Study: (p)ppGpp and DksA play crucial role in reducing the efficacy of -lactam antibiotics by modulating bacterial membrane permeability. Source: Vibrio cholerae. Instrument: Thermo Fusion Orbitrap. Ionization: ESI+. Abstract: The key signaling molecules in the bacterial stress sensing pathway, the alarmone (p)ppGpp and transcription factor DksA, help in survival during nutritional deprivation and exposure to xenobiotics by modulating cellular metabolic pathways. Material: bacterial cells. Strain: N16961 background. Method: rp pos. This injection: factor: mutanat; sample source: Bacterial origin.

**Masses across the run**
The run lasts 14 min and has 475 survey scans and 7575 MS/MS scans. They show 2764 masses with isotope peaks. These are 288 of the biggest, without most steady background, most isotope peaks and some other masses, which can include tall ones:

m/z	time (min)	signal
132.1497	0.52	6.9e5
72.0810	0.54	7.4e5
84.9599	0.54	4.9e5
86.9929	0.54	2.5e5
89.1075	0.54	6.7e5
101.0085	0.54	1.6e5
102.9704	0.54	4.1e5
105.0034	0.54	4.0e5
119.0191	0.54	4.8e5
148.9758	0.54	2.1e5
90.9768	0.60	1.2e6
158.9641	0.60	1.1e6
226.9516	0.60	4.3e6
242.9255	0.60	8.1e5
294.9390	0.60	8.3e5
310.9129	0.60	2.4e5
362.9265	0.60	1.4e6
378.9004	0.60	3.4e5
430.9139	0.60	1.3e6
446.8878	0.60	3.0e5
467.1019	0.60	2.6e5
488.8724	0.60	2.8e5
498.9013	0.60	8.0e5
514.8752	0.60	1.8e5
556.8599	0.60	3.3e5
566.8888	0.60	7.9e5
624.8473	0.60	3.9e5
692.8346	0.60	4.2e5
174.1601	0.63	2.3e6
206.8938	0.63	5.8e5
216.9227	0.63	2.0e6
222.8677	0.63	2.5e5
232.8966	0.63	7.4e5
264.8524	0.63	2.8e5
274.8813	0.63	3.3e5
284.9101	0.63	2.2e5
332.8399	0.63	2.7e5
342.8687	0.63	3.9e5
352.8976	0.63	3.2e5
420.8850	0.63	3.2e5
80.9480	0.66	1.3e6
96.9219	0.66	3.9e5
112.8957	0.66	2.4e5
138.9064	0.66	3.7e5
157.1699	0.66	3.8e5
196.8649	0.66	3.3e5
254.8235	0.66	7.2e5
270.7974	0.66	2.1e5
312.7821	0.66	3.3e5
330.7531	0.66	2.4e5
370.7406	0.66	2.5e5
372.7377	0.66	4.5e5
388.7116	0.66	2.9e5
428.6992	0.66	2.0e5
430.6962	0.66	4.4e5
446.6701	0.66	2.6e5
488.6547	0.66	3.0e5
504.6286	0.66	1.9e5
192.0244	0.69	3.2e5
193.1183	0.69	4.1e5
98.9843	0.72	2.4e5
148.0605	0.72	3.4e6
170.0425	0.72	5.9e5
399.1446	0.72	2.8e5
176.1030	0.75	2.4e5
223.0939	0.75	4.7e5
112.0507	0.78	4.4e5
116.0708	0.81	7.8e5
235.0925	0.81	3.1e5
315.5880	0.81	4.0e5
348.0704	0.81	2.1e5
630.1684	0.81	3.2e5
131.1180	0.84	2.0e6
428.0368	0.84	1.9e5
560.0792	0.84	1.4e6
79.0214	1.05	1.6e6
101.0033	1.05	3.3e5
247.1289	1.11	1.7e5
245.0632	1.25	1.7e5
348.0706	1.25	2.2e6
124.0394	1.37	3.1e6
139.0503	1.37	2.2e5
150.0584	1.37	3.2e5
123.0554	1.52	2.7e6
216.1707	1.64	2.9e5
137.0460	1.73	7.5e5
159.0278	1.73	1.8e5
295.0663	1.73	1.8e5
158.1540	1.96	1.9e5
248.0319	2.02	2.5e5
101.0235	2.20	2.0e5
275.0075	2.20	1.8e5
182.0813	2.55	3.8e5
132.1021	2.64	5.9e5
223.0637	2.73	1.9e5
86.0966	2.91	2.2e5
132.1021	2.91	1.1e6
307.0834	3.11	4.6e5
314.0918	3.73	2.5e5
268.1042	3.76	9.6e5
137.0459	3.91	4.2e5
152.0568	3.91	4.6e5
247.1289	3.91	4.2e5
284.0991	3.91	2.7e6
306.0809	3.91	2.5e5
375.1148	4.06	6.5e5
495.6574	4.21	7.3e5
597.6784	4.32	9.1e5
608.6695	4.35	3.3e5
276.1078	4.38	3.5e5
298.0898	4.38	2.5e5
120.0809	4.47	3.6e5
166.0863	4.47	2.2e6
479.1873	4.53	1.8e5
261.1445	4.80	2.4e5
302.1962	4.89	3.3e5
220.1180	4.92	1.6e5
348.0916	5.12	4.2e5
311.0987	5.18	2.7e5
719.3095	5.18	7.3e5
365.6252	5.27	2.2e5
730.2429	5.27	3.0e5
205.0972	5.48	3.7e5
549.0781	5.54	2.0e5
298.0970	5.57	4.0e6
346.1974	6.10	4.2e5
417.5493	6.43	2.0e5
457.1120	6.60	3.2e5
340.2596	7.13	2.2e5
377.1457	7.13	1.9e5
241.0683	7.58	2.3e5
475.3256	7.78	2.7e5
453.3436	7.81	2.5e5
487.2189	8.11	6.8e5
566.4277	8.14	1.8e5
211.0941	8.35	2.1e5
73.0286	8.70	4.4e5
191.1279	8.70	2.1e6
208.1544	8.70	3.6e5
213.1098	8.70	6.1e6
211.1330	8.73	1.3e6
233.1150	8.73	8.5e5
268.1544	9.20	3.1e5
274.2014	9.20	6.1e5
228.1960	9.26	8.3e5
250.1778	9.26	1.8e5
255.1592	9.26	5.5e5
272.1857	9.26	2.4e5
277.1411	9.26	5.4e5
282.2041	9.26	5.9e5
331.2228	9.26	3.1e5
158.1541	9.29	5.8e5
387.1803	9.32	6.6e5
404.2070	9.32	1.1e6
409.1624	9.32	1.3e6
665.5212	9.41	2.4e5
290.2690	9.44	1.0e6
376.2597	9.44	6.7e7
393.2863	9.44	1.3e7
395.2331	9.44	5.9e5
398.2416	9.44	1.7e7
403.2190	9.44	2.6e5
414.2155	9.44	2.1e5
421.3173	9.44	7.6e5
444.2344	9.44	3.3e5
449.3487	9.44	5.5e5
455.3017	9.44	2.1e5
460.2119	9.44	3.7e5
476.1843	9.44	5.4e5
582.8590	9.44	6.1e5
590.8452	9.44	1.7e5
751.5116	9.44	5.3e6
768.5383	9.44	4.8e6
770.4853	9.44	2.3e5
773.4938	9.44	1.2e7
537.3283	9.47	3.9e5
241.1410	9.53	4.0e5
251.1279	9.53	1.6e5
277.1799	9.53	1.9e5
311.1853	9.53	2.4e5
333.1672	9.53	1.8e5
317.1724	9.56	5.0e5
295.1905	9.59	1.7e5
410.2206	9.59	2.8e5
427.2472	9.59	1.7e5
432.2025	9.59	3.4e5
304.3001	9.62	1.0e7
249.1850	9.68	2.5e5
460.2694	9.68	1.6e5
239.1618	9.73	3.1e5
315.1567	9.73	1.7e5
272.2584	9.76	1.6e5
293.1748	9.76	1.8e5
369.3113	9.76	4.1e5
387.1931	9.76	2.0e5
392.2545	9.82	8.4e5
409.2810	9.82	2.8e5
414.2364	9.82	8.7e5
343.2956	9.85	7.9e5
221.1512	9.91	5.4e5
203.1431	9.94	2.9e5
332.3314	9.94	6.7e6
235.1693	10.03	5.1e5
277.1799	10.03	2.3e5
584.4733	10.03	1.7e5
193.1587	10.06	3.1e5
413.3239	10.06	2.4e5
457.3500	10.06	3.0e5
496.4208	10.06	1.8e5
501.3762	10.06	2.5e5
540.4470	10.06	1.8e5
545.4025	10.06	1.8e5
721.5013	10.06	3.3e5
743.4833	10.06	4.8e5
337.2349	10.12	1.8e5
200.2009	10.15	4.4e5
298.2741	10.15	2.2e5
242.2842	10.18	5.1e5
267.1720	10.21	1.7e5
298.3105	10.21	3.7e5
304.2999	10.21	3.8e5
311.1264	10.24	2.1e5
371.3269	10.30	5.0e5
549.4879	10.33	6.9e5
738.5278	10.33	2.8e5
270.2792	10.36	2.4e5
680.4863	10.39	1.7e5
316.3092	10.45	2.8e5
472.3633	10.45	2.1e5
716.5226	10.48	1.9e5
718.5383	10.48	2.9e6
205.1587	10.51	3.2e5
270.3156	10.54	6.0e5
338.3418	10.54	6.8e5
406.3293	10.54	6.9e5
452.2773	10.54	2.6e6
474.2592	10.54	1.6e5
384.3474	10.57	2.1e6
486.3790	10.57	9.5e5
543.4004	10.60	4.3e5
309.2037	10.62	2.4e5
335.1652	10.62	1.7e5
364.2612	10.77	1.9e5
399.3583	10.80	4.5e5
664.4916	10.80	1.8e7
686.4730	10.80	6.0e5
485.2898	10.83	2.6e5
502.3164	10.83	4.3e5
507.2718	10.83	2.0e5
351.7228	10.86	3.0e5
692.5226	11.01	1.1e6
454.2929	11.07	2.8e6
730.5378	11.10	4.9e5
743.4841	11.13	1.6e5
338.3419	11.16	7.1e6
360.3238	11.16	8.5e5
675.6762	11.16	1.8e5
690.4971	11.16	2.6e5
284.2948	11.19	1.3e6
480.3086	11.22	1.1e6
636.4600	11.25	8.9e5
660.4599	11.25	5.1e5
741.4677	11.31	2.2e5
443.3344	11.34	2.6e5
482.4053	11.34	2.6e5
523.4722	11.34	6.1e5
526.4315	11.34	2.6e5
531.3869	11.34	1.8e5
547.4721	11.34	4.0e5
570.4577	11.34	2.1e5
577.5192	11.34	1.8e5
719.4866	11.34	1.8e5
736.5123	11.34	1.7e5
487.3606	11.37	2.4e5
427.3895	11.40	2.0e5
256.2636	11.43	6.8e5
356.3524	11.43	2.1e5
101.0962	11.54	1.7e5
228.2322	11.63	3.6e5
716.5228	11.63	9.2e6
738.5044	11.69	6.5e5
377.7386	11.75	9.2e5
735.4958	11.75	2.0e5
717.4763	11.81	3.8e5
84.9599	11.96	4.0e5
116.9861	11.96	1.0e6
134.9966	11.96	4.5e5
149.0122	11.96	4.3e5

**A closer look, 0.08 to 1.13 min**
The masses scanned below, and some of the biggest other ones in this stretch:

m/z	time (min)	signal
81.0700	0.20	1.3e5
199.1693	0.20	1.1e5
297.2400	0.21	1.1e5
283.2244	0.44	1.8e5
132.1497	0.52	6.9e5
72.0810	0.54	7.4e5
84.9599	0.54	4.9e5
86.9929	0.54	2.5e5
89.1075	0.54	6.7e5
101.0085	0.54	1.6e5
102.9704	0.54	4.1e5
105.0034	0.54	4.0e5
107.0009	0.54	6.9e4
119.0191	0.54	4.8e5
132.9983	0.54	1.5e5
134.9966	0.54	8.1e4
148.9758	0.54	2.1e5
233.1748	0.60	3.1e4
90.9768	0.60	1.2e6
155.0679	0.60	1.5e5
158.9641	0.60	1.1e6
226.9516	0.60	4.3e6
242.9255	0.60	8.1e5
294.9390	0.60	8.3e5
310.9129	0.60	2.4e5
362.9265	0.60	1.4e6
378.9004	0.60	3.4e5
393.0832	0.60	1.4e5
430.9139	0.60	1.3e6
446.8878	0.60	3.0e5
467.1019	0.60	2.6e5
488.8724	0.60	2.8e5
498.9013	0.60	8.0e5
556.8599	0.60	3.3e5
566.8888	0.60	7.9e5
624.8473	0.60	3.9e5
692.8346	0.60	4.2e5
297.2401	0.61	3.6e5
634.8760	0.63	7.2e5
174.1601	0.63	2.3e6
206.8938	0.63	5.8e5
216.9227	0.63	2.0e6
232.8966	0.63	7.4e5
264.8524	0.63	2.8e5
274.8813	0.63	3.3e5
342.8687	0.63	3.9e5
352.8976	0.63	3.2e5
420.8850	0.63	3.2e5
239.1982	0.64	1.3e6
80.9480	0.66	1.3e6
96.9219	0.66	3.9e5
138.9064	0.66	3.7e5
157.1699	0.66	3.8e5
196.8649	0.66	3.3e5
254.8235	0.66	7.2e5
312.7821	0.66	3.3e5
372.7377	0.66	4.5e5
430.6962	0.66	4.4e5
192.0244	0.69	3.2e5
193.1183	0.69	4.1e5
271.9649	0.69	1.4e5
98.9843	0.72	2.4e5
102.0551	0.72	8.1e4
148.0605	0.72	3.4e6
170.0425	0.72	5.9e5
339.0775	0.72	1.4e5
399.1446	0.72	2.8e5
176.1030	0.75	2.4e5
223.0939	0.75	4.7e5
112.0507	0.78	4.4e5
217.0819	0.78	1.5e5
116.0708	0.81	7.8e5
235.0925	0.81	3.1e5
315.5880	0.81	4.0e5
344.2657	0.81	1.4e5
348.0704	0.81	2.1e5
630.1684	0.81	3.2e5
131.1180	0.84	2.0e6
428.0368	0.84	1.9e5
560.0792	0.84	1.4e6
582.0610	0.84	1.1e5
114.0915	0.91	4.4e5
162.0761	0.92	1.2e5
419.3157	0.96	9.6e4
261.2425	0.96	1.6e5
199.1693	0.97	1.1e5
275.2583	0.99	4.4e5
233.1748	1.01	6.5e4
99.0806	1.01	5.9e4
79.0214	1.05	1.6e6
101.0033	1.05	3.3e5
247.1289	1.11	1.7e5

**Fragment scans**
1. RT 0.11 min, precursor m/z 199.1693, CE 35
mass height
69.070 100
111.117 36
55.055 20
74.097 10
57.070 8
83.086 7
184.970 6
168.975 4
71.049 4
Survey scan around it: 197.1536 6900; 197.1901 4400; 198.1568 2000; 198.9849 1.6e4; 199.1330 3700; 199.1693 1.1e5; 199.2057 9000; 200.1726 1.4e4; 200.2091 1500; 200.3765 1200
C12H23O2+; most likely C12H22O2 as [M+H]+. No structure assigned.
Fragment ions:
  55.055 = C4H7+
  57.070 = C4H9+
  69.070 = C5H9+
  71.049 = C4H7O+
  83.086 = C6H11+
  111.117 = C8H15+ (loss of C4H8O2)

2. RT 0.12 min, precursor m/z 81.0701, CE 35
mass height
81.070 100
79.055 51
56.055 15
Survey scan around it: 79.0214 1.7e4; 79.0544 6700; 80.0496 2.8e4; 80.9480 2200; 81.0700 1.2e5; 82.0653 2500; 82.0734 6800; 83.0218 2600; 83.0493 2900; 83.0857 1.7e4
Ion formula C6H9+; adduct and structure open. A better scan would help confirm this.

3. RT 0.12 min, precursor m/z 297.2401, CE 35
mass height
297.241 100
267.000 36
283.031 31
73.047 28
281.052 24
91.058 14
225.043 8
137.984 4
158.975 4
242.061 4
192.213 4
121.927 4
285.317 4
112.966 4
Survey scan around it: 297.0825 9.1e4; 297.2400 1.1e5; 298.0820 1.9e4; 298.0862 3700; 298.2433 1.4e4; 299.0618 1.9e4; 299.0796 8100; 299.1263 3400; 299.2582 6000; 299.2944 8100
Ion formula C16H34NaO3+; adduct and structure open. This ion alone may not settle the call. Much of the strong signal is not assigned to this ion.

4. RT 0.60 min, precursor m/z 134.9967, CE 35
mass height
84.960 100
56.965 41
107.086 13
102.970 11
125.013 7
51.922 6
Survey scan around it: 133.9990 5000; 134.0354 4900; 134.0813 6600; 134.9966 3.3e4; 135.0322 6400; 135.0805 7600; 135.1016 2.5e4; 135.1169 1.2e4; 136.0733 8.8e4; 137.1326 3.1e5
Likely calcium adduct ion: CaC2H7O4+. The spectrum may be mixed.

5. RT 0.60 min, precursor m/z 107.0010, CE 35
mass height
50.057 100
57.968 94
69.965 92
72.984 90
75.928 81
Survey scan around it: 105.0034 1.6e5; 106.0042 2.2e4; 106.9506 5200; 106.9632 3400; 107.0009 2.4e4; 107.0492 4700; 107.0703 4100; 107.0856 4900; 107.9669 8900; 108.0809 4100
Reads as inorganic or metal-containing ion.

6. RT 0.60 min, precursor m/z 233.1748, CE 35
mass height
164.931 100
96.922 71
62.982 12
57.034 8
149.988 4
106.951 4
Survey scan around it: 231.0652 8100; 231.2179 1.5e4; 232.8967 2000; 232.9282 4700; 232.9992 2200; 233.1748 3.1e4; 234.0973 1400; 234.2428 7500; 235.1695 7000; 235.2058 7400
Tentative composition C12H25O4+. A better scan would help confirm this. Much of the strong signal is not assigned to this ion.

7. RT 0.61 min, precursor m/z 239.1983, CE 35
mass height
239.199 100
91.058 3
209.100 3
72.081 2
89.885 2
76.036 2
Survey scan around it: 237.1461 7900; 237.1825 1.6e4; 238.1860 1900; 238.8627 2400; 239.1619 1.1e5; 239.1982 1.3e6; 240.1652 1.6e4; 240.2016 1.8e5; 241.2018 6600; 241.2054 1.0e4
Reads as siloxane background ion. A better scan would help confirm this.

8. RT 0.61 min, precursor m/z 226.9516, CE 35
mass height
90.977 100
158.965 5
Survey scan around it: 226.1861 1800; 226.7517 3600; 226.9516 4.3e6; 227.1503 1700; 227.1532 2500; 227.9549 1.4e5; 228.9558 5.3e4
Reads as salt cluster ion.

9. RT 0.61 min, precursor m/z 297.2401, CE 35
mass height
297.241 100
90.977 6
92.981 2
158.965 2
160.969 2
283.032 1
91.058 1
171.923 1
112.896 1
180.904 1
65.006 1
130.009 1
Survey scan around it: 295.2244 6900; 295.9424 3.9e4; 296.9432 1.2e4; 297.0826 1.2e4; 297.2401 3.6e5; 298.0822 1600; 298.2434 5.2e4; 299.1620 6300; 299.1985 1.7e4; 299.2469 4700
Ion formula C16H34NaO3+; adduct and structure open. This ion alone may not settle the call.

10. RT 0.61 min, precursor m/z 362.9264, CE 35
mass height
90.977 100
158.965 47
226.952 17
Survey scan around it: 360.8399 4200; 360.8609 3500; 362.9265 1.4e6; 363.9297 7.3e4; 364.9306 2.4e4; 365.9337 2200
Reads as salt cluster ion.

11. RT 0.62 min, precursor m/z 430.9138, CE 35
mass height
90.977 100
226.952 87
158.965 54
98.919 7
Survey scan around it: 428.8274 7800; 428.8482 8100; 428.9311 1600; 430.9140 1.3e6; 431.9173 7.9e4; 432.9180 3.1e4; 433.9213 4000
Reads as salt cluster ion.

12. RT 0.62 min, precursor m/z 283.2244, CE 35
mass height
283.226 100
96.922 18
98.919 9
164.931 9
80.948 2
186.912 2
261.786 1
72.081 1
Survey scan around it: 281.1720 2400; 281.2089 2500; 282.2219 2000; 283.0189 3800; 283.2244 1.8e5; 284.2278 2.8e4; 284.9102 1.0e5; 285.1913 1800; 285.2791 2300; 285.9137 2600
Ion formula C15H32NaO3+; adduct and structure open. This ion alone may not settle the call.

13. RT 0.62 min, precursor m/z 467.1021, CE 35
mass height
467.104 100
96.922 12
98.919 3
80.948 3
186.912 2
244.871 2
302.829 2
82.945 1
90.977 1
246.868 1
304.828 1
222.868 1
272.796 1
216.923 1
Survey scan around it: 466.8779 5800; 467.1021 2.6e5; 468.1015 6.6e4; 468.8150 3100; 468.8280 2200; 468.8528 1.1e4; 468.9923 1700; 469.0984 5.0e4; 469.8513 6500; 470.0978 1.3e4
Reads as inorganic or metal-containing ion.

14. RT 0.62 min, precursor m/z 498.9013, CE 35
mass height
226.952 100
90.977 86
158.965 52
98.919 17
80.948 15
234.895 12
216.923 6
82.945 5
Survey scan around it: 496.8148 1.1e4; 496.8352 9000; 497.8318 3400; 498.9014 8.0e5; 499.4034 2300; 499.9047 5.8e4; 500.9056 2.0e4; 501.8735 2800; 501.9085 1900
Reads as salt cluster ion.

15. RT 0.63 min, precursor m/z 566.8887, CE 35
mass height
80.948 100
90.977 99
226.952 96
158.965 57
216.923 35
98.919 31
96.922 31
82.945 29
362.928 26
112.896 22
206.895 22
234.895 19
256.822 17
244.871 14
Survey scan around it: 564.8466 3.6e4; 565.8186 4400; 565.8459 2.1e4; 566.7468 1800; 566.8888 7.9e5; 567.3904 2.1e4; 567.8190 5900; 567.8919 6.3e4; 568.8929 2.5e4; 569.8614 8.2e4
Reads as salt cluster ion.

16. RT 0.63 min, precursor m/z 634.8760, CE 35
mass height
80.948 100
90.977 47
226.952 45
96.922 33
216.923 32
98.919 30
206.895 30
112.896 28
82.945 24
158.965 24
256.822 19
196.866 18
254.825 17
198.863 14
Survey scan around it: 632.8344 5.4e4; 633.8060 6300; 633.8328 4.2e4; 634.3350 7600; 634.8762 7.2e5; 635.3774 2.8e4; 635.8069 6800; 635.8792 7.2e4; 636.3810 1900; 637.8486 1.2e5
Reads as salt cluster ion.

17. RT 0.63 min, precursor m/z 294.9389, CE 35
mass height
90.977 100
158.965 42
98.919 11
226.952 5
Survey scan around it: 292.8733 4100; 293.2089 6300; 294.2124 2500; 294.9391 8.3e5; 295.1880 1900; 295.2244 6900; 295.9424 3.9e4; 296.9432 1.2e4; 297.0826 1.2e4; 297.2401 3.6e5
Reads as salt cluster ion.

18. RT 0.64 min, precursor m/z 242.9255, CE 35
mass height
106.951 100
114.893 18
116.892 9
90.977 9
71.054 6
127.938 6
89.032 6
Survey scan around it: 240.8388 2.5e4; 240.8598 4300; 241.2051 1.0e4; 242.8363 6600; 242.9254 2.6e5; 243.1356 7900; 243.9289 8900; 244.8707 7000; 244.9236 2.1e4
Reads as inorganic or metal-containing ion.

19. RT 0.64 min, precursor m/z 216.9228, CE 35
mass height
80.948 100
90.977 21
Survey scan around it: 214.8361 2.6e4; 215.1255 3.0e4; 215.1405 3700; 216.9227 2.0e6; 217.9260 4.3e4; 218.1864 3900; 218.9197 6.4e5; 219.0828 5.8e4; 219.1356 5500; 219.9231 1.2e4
Likely salt cluster ion: C2O2ClF3Na3+.

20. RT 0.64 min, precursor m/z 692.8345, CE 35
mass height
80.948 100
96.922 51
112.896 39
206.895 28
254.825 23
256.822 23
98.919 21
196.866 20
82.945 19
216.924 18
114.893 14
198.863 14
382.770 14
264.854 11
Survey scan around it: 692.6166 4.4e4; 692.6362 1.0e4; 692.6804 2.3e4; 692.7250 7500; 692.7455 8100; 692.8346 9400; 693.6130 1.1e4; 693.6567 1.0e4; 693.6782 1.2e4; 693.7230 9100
Reads as inorganic or metal-containing ion. The spectrum may be mixed.

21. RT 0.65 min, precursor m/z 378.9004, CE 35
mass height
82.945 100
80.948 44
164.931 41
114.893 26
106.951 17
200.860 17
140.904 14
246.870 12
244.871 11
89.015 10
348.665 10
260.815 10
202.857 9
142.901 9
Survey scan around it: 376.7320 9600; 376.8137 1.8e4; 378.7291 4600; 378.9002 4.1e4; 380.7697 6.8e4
Reads as inorganic or metal-containing ion.

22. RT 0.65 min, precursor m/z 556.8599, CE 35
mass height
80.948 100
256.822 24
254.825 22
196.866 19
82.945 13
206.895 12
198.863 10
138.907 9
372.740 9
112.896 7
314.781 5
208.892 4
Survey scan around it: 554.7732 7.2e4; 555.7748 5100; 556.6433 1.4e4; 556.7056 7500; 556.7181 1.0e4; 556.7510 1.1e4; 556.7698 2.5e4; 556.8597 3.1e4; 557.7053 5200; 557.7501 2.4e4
Reads as inorganic or metal-containing ion. The spectrum may be mixed.

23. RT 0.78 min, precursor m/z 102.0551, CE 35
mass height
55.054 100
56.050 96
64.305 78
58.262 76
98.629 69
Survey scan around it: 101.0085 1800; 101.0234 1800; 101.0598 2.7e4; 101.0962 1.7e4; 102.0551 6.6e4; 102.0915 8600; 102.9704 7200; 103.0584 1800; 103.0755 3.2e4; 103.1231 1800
Ion formula C4H8NO2+; adduct and structure open. Possibly formed in the source.

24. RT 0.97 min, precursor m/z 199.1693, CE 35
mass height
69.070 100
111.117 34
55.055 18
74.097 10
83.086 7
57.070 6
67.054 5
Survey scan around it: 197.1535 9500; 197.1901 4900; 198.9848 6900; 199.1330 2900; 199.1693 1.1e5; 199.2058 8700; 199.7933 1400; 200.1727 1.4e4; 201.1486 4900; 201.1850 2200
Ion formula C12H23O2+; adduct and structure open.
Fragment ions:
  55.055 = C4H7+
  57.070 = C4H9+
  67.054 = C5H7+
  69.070 = C5H9+
  83.086 = C6H11+
  111.117 = C8H15+ (loss of C4H8O2)

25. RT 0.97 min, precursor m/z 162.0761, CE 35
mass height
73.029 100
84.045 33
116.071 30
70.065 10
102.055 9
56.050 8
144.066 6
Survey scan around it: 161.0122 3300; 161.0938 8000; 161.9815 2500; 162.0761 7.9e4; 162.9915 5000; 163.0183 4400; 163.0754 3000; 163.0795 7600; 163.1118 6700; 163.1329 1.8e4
Ion formula C6H12NO4+; adduct and structure open.
Fragment ions:
  56.050 = C3H6N+
  70.065 = C4H8N+ (loss of C2H4O4)
  73.029 = C3H5O2+ (loss of C3H7NO2)
  84.045 = C4H6NO+ (loss of C2H6O3)
  102.055 = C4H8NO2+ (loss of C2H4O2)
  116.071 = C5H10NO2+ (loss of CH2O2)
  144.066 = C6H10NO3+ (loss of H2O)

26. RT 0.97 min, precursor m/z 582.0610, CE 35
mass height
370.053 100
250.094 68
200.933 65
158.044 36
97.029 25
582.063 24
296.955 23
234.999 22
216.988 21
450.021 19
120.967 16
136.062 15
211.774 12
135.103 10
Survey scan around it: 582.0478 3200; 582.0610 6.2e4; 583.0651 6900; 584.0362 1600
[M+Na]+ of C15H23N5O14P2: Adenosine 5'-diphosphoribose, Nc1ncnc2c1ncn2C1OC(COP(=O)(O)OP(=O)(O)OCC2OC(O)C(O)C2O)C(O)C1O, or an isomer much like it.
Structure candidates for C15H23N5O14P2 [M+Na]+, most likely first:
  Adenosine 5'-diphosphoribose, Nc1ncnc2c1ncn2C1OC(COP(=O)(O)OP(=O)(O)OCC2OC(O)C(O)C2O)C(O)C1O, p=0.42
  none of these, p=0.58
Fragment ions:
  97.029 = C5H5O2+
  135.103 = C6H15O3+
  158.044 = C5H5N5Na+
  216.988 = C5H7NaO6P+
  450.021 = C10H15N5NaO10P2+
  582.063 = precursor

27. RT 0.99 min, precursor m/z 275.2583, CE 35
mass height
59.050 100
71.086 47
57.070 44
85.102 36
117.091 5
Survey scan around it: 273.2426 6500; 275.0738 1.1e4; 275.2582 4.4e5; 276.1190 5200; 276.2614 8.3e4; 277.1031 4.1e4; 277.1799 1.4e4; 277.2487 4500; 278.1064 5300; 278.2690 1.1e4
C16H35O3+; most likely C16H34O3 as [M+H]+. No structure assigned.
Structure candidates for C16H34O3 [M+H]+, most likely first:
  1-(1-decoxypropan-2-yloxy)propan-2-ol, CCCCCCCCCCOCC(C)OCC(C)O, p=0.11
  CC(C)CCCC(C)CCOCC(C)OCC(C)O (in silico), p=0.08
  none of these, p=0.81
Fragment ions:
  57.070 = C4H9+
  59.050 = C3H7O+
  71.086 = C5H11+
  85.102 = C6H13+
  117.091 = C6H13O2+

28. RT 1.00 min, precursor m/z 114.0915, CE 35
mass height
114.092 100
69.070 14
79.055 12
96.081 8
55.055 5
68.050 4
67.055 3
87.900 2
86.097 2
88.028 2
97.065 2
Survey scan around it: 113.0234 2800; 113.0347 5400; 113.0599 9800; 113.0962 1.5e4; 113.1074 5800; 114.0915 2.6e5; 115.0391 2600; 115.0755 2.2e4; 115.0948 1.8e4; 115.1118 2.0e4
Ion formula C6H12NO+; adduct and structure open.
Fragment ions:
  55.055 = C4H7+ (loss of C2H5NO)
  67.055 = C5H7+ (loss of CH5NO)
  68.050 = C4H6N+ (loss of C2H6O)
  69.070 = C5H9+ (loss of CH3NO)
  79.055 = C6H7+ (loss of H2O + NH3)
  86.097 = C5H12N+ (loss of CO)
  96.081 = C6H10N+ (loss of H2O)
  97.065 = C6H9O+ (loss of NH3)
  114.092 = precursor

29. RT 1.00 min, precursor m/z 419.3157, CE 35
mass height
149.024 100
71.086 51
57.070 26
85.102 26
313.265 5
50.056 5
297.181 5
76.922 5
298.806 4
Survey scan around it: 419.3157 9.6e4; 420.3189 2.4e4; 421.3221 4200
Ion C26H43O4+; neutral C26H42O4, RDBE 6; structure open.
Fragment ions:
  57.070 = C4H9+
  71.086 = C5H11+
  85.102 = C6H13+
  149.024 = C8H5O3+

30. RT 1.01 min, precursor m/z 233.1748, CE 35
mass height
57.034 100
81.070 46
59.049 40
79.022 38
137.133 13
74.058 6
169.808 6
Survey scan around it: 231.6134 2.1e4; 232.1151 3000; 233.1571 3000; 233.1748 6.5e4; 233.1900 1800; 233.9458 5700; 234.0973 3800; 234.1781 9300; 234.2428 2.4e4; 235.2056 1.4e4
Ion formula C12H25O4+; adduct and structure open.
Structure candidates, most likely first:
  C=CCOCC(C)OCC(C)OCC(C)O as [M+H]+, p=0.05
  Tetrapropylene glycol, CC(O)COC(C)COC(C)COC(C)CO as [M+H-H2O]+, p=0.05
  none of these, p=0.90
Fragment ions:
  57.034 = C3H5O+
  59.049 = C3H7O+
  81.070 = C6H9+
  137.133 = C10H17+

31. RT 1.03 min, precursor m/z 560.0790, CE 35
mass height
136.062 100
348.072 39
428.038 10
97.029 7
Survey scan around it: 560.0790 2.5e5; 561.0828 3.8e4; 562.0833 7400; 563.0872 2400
Comes out with scan 26, and the two masses fit one molecule, C15H23N5O14P2, as [M+Na]+ there and [M+H]+ here. [M+H]+ of C15H23N5O14P2: Adenosine 5'-diphosphoribose, Nc1ncnc2c1ncn2C1OC(COP(=O)(O)OP(=O)(O)OCC(O)C(O)C(O)C=O)C(O)C1O, or an isomer much like it. Class: Purine nucleotides.
Structure candidates for C15H23N5O14P2 [M+H]+, most likely first:
  Adenosine 5'-diphosphoribose, Nc1ncnc2c1ncn2C1OC(COP(=O)(O)OP(=O)(O)OCC2OC(O)C(O)C2O)C(O)C1O, p=0.13
  none of these, p=0.87
Fragment ions:
  97.029 = C5H5O2+
  136.062 = C5H6N5+
  428.038 = C10H16N5O10P2+

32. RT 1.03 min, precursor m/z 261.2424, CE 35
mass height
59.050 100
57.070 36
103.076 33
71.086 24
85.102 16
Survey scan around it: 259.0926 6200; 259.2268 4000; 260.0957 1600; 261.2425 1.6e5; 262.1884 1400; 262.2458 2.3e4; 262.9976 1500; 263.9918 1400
C15H33O3+; most likely C15H32O3 as [M+H]+. No structure assigned.
Structure candidates for C15H32O3 [M+H]+, most likely first:
  1-[2-(2-methoxyethoxy)ethoxy]decane, CCCCCCCCCCOCCOCCOC, p=0.45
  none of these, p=0.55
Fragment ions:
  57.070 = C4H9+
  59.050 = C3H7O+
  71.086 = C5H11+
  85.102 = C6H13+
  103.076 = C5H11O2+

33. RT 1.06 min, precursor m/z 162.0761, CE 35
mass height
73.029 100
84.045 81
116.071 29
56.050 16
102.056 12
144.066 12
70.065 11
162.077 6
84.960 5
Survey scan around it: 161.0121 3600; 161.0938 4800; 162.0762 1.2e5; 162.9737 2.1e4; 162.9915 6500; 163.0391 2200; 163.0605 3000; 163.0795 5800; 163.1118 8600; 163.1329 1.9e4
Ion formula C6H12NO4+; adduct and structure open.
Fragment ions:
  56.050 = C3H6N+
  70.065 = C4H8N+ (loss of C2H4O4)
  73.029 = C3H5O2+ (loss of C3H7NO2)
  84.045 = C4H6NO+ (loss of C2H6O3)
  102.056 = C4H8NO2+ (loss of C2H4O2)
  116.071 = C5H10NO2+ (loss of CH2O2)
  144.066 = C6H10NO3+ (loss of H2O)
  162.077 = precursor

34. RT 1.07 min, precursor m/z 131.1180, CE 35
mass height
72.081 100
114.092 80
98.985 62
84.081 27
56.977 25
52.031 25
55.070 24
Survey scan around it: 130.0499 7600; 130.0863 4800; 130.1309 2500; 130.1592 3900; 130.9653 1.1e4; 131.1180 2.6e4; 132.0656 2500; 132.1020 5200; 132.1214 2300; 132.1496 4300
C6H15N2O+; most likely C6H14N2O as [M+H]+. No structure assigned.
Structure candidates for C6H14N2O [M+H]+, most likely first:
  NCCCCNCC=O (in silico), p=0.14
  N-acetylputrescine, CC(=O)NCCCCN, p=0.10
  none of these, p=0.76
Fragment ions:
  72.081 = C4H10N+ (loss of C2H5NO)
  84.081 = C5H10N+ (loss of CH5NO)
  114.092 = C6H12NO+ (loss of NH3)

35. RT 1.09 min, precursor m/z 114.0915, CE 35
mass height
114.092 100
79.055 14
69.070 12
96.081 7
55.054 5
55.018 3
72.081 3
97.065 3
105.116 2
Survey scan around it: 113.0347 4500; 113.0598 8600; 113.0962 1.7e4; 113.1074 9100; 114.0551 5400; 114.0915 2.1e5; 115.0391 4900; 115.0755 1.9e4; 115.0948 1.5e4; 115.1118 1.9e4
Ion formula C6H12NO+; adduct and structure open.
Fragment ions:
  55.018 = C3H3O+ (loss of C3H9N)
  55.054 = C4H7+ (loss of C2H5NO)
  69.070 = C5H9+ (loss of CH3NO)
  72.081 = C4H10N+ (loss of C2H2O)
  79.055 = C6H7+ (loss of H2O + NH3)
  96.081 = C6H10N+ (loss of H2O)
  97.065 = C6H9O+ (loss of NH3)
  114.092 = precursor

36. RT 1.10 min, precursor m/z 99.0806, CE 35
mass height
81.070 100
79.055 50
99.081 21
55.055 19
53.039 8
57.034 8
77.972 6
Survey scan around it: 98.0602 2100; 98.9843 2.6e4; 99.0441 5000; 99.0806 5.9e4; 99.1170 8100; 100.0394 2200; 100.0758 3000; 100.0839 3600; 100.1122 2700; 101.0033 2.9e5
C6H11O+; most likely C6H10O as [M+H]+. No structure assigned.
Structure candidates for C6H10O [M+H]+, most likely first:
  Cyclohexanone, O=C1CCCCC1, p=0.21
  3-methylcyclopentanone, CC1CCC(=O)C1, p=0.08
  4-hexen-3-one, CC=CC(=O)CC, p=0.07
  none of these, p=0.64
Fragment ions:
  53.039 = C4H5+ (loss of C2H6O)
  55.055 = C4H7+ (loss of C2H4O)
  57.034 = C3H5O+ (loss of C3H6)
  81.070 = C6H9+ (loss of H2O)
  99.081 = precursor

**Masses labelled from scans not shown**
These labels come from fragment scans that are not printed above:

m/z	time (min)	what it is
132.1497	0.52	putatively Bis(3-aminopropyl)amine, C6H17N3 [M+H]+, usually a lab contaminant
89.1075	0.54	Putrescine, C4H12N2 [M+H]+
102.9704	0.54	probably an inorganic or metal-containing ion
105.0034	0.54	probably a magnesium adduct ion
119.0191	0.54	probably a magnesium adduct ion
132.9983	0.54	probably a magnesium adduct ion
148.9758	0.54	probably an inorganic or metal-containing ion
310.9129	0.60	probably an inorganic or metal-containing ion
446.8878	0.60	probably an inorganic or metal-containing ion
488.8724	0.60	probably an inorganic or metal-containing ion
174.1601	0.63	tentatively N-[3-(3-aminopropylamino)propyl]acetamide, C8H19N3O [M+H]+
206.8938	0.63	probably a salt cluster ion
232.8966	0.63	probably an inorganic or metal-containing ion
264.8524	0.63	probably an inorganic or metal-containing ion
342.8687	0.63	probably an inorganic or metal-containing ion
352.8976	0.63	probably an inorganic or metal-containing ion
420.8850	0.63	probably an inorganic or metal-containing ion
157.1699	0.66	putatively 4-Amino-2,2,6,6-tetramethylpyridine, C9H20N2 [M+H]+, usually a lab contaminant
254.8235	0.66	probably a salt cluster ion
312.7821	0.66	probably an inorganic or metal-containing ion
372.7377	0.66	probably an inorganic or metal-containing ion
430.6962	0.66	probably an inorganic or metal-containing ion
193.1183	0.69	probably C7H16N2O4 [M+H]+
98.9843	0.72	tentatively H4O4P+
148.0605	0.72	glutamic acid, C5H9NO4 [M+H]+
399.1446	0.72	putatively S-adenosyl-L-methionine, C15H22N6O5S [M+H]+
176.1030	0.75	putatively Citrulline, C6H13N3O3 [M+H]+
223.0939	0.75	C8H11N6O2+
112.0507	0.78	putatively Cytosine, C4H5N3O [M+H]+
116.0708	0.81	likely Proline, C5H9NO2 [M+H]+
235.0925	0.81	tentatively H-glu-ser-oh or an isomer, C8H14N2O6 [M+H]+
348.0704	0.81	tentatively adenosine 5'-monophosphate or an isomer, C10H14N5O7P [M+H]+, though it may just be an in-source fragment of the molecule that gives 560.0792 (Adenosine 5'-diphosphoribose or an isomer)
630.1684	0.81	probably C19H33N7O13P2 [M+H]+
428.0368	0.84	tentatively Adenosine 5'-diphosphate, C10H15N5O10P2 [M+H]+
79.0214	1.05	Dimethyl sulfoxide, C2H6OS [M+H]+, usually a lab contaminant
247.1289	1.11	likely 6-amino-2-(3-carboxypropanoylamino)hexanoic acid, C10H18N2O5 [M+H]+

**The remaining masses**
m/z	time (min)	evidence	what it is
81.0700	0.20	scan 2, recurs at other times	probably C6H9+ (perhaps background, or a peak's tail)
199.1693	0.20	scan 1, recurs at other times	probably C12H22O2 [M+H]+ (perhaps background, or a peak's tail)
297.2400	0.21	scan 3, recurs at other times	probably C16H34NaO3+ (the spectrum may be mixed) (perhaps background, or a peak's tail)
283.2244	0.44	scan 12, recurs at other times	probably C15H32NaO3+ (perhaps background, or a peak's tail)
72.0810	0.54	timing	probably [M+H-NH3]+ of the molecule that gives 89.1075 (Putrescine)
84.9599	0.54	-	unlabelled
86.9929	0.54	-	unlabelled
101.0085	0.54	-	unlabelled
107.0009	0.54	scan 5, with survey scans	probably an isotope peak of 105.0034
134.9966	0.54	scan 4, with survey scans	probably an isotope peak of 132.9983
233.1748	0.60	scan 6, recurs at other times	tentatively C12H25O4+ (the spectrum may be mixed) (perhaps background, or a peak's tail)
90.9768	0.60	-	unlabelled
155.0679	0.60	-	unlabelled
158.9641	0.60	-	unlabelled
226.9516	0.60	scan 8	probably a salt cluster ion
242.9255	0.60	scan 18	probably an inorganic or metal-containing ion
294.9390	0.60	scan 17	probably a salt cluster ion
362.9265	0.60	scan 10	probably a salt cluster ion
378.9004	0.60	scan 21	probably an inorganic or metal-containing ion
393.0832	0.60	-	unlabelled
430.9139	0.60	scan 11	probably a salt cluster ion
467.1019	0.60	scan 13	probably an inorganic or metal-containing ion
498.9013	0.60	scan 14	probably a salt cluster ion
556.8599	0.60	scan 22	probably an inorganic or metal-containing ion
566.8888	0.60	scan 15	probably a salt cluster ion
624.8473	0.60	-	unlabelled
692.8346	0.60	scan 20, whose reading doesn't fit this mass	unlabelled
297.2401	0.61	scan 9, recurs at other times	probably C16H34NaO3+ (perhaps background, or a peak's tail)
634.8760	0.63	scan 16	probably a salt cluster ion
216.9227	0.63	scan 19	probably a salt cluster ion
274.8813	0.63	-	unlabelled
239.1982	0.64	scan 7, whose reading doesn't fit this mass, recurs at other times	unlabelled (perhaps background, or a peak's tail)
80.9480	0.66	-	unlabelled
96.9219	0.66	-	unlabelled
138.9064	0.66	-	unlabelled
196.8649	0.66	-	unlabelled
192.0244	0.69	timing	probably [M+2Na-H]+ of the molecule that gives 148.0605 (glutamic acid)
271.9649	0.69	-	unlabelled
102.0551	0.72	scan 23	probably C4H8NO2+
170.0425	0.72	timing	probably [M+Na]+ of the molecule that gives 148.0605 (glutamic acid)
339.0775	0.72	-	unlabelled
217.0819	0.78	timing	probably [M+H-H2O]+ of the molecule that gives 235.0925 (tentatively H-glu-ser-oh or an isomer)
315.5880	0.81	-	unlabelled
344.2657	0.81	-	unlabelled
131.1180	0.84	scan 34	probably C6H14N2O [M+H]+
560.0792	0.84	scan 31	Adenosine 5'-diphosphoribose or an isomer, C15H23N5O14P2 [M+H]+
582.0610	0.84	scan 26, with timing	probably [M+Na]+ of the molecule that gives 560.0792 (Adenosine 5'-diphosphoribose or an isomer)
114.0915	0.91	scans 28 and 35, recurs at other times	C6H12NO+ (perhaps background, or a peak's tail)
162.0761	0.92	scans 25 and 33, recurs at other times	C6H12NO4+ (perhaps background, or a peak's tail)
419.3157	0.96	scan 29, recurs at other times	C26H43O4+ (perhaps background, or a peak's tail)
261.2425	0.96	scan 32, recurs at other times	probably C15H32O3 [M+H]+ (perhaps background, or a peak's tail)
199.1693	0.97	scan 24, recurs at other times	C12H23O2+ (perhaps background, or a peak's tail)
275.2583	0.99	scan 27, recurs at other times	probably C16H34O3 [M+H]+ (perhaps background, or a peak's tail)
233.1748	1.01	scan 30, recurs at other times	C12H25O4+ (perhaps background, or a peak's tail)
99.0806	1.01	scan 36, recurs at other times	probably C6H10O [M+H]+ (perhaps background, or a peak's tail)
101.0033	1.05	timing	probably [M+Na]+ of the molecule that gives 79.0214 (Dimethyl sulfoxide), usually a lab contaminant

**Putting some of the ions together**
- At 0.54 min, 2 masses probably come from one molecule, Putrescine (C4H12N2): 89.1075 [M+H]+ and 72.0810 [M+H-NH3]+.
- At 0.72 min, 3 masses probably come from one molecule, glutamic acid (C5H9NO4): 148.0605 [M+H]+, 170.0425 [M+Na]+ and 192.0244 [M+2Na-H]+.
- At 0.81 min, 2 masses probably come from one molecule, tentatively H-glu-ser-oh or an isomer (C8H14N2O6): 235.0925 [M+H]+ and 217.0819 [M+H-H2O]+.
- At 0.84 min, 2 masses probably come from one molecule, Adenosine 5'-diphosphoribose or an isomer (C15H23N5O14P2): 560.0792 [M+H]+ and 582.0610 [M+Na]+.
- At 1.05 min, 2 masses probably come from one molecule, Dimethyl sulfoxide (C2H6OS), usually a lab contaminant: 79.0214 [M+H]+ and 101.0033 [M+Na]+.